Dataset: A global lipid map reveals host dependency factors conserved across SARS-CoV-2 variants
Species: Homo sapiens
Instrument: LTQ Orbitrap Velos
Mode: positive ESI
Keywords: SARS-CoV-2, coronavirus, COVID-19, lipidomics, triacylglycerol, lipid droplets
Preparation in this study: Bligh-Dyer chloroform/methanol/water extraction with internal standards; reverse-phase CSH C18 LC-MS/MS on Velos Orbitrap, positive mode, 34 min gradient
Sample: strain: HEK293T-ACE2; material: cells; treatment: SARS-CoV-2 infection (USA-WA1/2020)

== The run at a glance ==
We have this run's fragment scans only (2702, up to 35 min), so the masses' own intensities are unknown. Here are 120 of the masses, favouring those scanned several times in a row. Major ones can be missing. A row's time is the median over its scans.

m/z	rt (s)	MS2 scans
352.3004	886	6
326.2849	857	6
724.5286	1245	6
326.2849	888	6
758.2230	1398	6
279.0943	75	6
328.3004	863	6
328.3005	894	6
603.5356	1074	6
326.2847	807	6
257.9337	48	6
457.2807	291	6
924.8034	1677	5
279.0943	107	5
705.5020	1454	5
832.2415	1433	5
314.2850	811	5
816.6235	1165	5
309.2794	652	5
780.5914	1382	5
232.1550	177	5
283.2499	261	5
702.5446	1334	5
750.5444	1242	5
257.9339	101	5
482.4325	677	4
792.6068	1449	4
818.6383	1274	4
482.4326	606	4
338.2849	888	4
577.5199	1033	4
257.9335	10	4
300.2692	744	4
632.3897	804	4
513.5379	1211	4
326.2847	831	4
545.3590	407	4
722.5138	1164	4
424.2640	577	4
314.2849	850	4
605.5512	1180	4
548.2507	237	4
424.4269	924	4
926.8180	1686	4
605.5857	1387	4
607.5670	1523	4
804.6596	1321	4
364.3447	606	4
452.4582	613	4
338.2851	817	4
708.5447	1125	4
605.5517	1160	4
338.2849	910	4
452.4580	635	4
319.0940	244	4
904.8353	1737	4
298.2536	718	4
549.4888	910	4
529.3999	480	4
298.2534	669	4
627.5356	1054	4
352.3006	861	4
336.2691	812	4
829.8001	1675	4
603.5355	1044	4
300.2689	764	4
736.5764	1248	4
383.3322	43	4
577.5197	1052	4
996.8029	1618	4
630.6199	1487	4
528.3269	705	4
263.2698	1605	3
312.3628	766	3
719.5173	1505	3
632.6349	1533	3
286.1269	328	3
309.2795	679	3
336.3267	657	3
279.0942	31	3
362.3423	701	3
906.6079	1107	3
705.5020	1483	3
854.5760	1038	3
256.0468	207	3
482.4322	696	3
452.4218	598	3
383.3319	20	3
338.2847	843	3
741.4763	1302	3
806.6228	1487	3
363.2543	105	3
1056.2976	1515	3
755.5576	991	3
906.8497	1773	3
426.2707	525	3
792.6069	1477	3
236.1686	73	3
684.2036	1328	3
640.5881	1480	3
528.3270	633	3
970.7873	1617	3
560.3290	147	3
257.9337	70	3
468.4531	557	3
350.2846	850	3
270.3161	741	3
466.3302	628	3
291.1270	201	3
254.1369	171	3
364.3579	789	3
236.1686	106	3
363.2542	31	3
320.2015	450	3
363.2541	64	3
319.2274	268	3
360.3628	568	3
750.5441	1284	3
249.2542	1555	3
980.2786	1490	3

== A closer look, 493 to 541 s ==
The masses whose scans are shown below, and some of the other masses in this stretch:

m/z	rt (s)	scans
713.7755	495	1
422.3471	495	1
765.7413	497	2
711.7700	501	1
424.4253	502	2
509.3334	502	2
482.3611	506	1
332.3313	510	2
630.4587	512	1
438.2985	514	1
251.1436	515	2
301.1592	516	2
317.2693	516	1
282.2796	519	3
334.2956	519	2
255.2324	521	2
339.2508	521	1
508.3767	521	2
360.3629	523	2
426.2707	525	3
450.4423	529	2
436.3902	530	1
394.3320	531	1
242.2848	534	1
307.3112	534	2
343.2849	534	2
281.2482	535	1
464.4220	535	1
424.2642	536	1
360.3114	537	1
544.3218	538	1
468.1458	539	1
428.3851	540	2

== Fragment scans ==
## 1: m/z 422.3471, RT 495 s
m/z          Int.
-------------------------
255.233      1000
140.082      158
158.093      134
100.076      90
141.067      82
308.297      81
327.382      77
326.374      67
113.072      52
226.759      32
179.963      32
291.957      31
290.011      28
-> Tentative composition C22H48NO6+. This scan alone may not settle the call.

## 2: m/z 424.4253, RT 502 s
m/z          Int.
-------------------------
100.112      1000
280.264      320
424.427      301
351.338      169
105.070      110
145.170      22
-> By mass alone: 105.070 C8H9+, 100.112 C6H14N+. Formula candidates: C26H54N3O+, score 0.36. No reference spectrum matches.

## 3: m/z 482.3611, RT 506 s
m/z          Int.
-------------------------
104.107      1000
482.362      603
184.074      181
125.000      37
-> Probably LPC O-16:0, C24H52NO6P, as [M+H]+. (p = 0.84).
Annotated peaks: m/z 482.362 precursor; m/z 184.074 C5H15NO4P+; m/z 104.107 C5H14NO+

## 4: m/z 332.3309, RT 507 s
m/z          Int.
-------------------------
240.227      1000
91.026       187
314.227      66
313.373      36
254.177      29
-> Tentative composition C23H42N+. This scan alone may not settle the call. Some main peaks are unassigned, so the spectrum may be mixed.

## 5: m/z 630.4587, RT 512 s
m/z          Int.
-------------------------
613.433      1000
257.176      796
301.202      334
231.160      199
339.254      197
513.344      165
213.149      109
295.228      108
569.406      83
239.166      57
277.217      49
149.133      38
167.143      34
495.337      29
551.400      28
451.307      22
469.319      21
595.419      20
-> Level 4: C34H60O9 | [M+NH4]+.
Annotated peaks: m/z 613.433 C34H61O9+; m/z 569.406 C32H57O8+; m/z 513.344 C28H49O8+; m/z 339.254 C20H35O4+; m/z 301.202 C16H29O5+; m/z 295.228 C18H31O3+; m/z 277.217 C18H29O2+; m/z 257.176 C14H25O4+; m/z 239.166 C14H23O3+; m/z 231.160 C12H23O4+; m/z 213.149 C12H21O3+

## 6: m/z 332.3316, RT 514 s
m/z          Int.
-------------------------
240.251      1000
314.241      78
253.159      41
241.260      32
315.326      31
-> Tentative composition C23H42N+. Some main peaks are unassigned, so the spectrum may be mixed.

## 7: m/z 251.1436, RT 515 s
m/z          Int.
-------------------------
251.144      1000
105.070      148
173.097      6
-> The ion is C18H19O+. (p = 0.98).
Annotated peaks: m/z 251.144 precursor; m/z 105.070 C8H9+

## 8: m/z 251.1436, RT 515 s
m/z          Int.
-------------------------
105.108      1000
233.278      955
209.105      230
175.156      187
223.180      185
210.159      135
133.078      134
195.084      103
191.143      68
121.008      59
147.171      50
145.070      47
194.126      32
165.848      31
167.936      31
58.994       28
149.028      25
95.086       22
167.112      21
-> The ion is C18H19O+. This scan alone may not settle the call. Some main peaks are unassigned, so the spectrum may be mixed.

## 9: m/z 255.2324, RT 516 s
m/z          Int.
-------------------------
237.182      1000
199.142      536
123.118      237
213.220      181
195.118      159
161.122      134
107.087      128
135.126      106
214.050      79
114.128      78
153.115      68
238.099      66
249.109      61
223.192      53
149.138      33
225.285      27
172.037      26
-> The ion is C16H31O2+. This scan alone may not settle the call. Some main peaks are unassigned, so the spectrum may be mixed.

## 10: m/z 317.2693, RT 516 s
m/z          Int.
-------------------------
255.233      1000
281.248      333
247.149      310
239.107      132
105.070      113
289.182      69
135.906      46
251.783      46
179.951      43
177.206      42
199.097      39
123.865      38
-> C18H37O4+; most likely C18H36O4 as [M+H]+. No structure assigned. (p = 0.97).
Annotated peaks: m/z 281.248 C18H33O2+; m/z 255.233 C16H31O2+; m/z 105.070 C8H9+
Ranked candidates for C18H36O4 [M+H]+: 2-(2-hydroxyethoxy)ethyl tetradecanoate, CCCCCCCCCCCCCC(=O)OCCOCCO: 0.27; something else: 0.73

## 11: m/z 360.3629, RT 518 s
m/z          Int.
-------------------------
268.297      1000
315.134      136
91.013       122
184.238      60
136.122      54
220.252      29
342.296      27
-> Tentative composition C25H46N+. Some main peaks are unassigned, so the spectrum may be mixed.

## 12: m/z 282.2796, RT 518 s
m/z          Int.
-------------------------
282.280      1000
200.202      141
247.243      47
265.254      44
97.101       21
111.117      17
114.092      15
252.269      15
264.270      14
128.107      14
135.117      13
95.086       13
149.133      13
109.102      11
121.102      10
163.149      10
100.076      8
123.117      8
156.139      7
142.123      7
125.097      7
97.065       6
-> A weak lead: FA 18:1 amide, C18H35NO, [M+H]+. (p = 0.51).
Annotated peaks: m/z 282.280 precursor; m/z 265.254 C18H33O+; m/z 264.270 C18H34N+; m/z 252.269 C17H34N+; m/z 247.243 C18H31+; m/z 200.202 C12H26NO+; m/z 156.139 C9H18NO+; m/z 149.133 C11H17+; m/z 142.123 C8H16NO+; m/z 135.117 C10H15+; m/z 128.107 C7H14NO+; m/z 125.097 C8H13O+; m/z 123.117 C9H15+; m/z 121.102 C9H13+; m/z 114.092 C6H12NO+; m/z 111.117 C8H15+; m/z 109.102 C8H13+; m/z 100.076 C5H10NO+; m/z 97.101 C7H13+; m/z 97.065 C6H9O+; m/z 95.086 C7H11+

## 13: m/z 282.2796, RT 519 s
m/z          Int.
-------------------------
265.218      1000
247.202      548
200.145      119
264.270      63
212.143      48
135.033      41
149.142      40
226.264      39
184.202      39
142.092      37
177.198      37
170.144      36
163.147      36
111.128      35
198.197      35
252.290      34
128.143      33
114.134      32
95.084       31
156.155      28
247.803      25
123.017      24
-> Tentative composition C18H36NO+. Some main peaks are unassigned, so the spectrum may be mixed.

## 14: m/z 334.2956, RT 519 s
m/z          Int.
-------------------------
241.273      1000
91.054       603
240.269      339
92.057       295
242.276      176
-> The ion is C18H40NO4+. Another ion of the same compound would help confirm this.

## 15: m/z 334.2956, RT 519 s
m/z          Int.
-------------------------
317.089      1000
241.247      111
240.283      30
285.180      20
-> Tentative composition C18H40NO4+. Another ion of the same compound would help confirm this. Some main peaks are unassigned, so the spectrum may be mixed.

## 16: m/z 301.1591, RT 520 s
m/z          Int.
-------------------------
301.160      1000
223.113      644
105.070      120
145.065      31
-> The ion is C22H21O+. (p = 0.97).
Annotated peaks: m/z 301.160 precursor; m/z 223.113 C16H15O+; m/z 145.065 C10H9O+; m/z 105.070 C8H9+

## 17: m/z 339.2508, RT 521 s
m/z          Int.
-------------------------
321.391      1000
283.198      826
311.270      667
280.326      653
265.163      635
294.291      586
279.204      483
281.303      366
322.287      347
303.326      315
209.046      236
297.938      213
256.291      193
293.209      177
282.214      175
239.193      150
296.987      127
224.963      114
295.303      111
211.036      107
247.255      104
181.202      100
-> Elutes with scan 10, and together they fit one molecule, C18H36O4, as [M+H]+ there and [M+Na]+ here. So this ion is probably C18H36NaO4+.

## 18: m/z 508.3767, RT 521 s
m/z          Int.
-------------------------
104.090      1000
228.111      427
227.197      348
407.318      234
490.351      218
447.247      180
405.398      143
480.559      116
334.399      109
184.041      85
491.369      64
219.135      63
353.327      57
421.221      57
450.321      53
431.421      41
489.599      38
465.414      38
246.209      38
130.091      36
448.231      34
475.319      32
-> Tentative composition C26H55NO6P+. This scan alone may not settle the call.

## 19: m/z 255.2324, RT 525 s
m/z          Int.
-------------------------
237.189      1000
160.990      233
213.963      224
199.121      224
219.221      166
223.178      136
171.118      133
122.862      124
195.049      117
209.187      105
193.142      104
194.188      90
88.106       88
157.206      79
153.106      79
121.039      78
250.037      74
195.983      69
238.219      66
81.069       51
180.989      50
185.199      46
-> The ion is C16H31O2+. This scan alone may not settle the call. Some main peaks are unassigned, so the spectrum may be mixed.

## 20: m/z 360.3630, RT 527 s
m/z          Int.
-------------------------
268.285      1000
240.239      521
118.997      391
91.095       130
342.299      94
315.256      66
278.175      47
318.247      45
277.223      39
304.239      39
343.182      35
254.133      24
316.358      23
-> Tentative composition C25H46N+. Some main peaks are unassigned, so the spectrum may be mixed.

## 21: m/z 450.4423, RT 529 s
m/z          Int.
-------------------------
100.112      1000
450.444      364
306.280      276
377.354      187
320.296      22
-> C28H56N3O+; most likely C28H55N3O as [M+H]+. No structure assigned. (p = 0.85).
Annotated peaks: m/z 450.444 precursor; m/z 377.354 C24H45N2O+; m/z 306.280 C20H36NO+; m/z 100.112 C6H14N+
Ranked candidates for C28H55N3O [M+H]+: CCCCCC=CCC=CCCCCCCCC(=O)NCCN(CC)CCN(CC)CC (in silico): 0.21; something else: 0.79

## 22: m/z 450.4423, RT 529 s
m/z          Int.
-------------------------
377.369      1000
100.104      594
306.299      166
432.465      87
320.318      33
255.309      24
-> The ion is C28H56N3O+. This scan alone may not settle the call.

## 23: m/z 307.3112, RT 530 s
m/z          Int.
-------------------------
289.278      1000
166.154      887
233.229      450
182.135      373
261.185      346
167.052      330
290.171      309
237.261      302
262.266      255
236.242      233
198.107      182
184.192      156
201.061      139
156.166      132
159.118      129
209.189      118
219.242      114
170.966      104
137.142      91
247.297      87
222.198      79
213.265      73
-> C20H39N2+; most likely C20H38N2 as [M+H]+. No structure assigned. Some main peaks are unassigned, so the spectrum may be mixed.

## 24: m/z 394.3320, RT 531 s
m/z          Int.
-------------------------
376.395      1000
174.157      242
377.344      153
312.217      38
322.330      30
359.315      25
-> Tentative composition C24H44NO3+. This scan alone may not settle the call. Some main peaks are unassigned, so the spectrum may be mixed.

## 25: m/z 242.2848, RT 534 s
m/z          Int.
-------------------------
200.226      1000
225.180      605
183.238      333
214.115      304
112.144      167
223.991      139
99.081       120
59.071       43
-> The ion is C16H36N+. Some main peaks are unassigned, so the spectrum may be mixed.

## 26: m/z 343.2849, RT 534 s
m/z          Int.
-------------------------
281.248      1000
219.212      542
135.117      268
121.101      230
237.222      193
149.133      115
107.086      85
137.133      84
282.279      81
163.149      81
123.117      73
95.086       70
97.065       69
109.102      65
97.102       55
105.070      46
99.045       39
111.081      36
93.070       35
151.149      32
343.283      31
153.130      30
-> [M+H]+ of C20H38O4; a weak lead is 2-(2-hydroxyethoxy)ethyl (Z)-hexadec-9-enoate, CCCCCCC=CCCCCCCCC(=O)OCCOCCO or something close to it. (p = 0.61). Likely class: Fatty Acyls.
Annotated peaks: m/z 343.283 precursor; m/z 281.248 C18H33O2+; m/z 237.222 C16H29O+; m/z 163.149 C12H19+; m/z 149.133 C11H17+; m/z 137.133 C10H17+; m/z 135.117 C10H15+; m/z 123.117 C9H15+; m/z 121.101 C9H13+; m/z 109.102 C8H13+; m/z 107.086 C8H11+; m/z 105.070 C8H9+; m/z 97.102 C7H13+; m/z 97.065 C6H9O+; m/z 95.086 C7H11+

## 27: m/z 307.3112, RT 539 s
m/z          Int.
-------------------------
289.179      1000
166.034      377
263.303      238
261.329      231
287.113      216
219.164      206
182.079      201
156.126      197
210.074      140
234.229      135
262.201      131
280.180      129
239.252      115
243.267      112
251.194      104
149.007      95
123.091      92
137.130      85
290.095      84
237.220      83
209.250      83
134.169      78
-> Tentative composition C20H39N2+. Some main peaks are unassigned, so the spectrum may be mixed.

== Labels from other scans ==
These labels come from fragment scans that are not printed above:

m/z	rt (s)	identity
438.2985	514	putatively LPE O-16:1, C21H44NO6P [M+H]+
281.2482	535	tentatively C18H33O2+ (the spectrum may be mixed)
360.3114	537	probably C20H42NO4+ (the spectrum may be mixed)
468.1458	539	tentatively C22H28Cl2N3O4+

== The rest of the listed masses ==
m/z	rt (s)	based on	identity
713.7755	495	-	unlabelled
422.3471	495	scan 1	tentatively C22H48NO6+
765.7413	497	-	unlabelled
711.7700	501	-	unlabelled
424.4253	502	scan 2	unlabelled
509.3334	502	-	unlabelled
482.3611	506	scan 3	likely LPC O-16:0, C24H52NO6P [M+H]+
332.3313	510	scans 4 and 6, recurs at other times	tentatively C23H42N+ (the spectrum may be mixed) (perhaps background, or a peak's tail)
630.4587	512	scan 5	probably C34H60O9 [M+NH4]+
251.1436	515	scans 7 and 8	C18H19O+
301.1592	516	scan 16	C22H21O+
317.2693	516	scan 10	probably C18H36O4 [M+H]+
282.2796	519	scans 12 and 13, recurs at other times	tentatively FA 18:1 amide, C18H35NO [M+H]+, usually a lab contaminant (perhaps background, or a peak's tail)
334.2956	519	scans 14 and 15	probably C18H40NO4+
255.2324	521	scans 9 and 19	probably C16H31O2+ (the spectrum may be mixed)
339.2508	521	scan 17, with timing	probably [M+Na]+ of the molecule that gives 317.2693 (C18H36O4)
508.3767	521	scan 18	tentatively C26H55NO6P+
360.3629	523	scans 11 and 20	tentatively C25H46N+ (the spectrum may be mixed)
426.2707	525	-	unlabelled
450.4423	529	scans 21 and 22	probably C28H55N3O [M+H]+
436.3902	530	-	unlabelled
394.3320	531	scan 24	tentatively C24H44NO3+ (the spectrum may be mixed)
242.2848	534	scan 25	probably C16H36N+ (the spectrum may be mixed)
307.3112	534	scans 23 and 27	probably C20H38N2 [M+H]+ (the spectrum may be mixed)
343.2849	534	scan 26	tentatively 2-(2-hydroxyethoxy)ethyl (Z)-hexadec-9-enoate or an isomer, C20H38O4 [M+H]+, usually a lab contaminant
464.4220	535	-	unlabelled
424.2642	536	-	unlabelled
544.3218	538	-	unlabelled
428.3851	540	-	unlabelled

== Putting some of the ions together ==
- At 516 s, 2 masses probably come from one molecule, C18H36O4: 317.2693 [M+H]+ and 339.2508 [M+Na]+.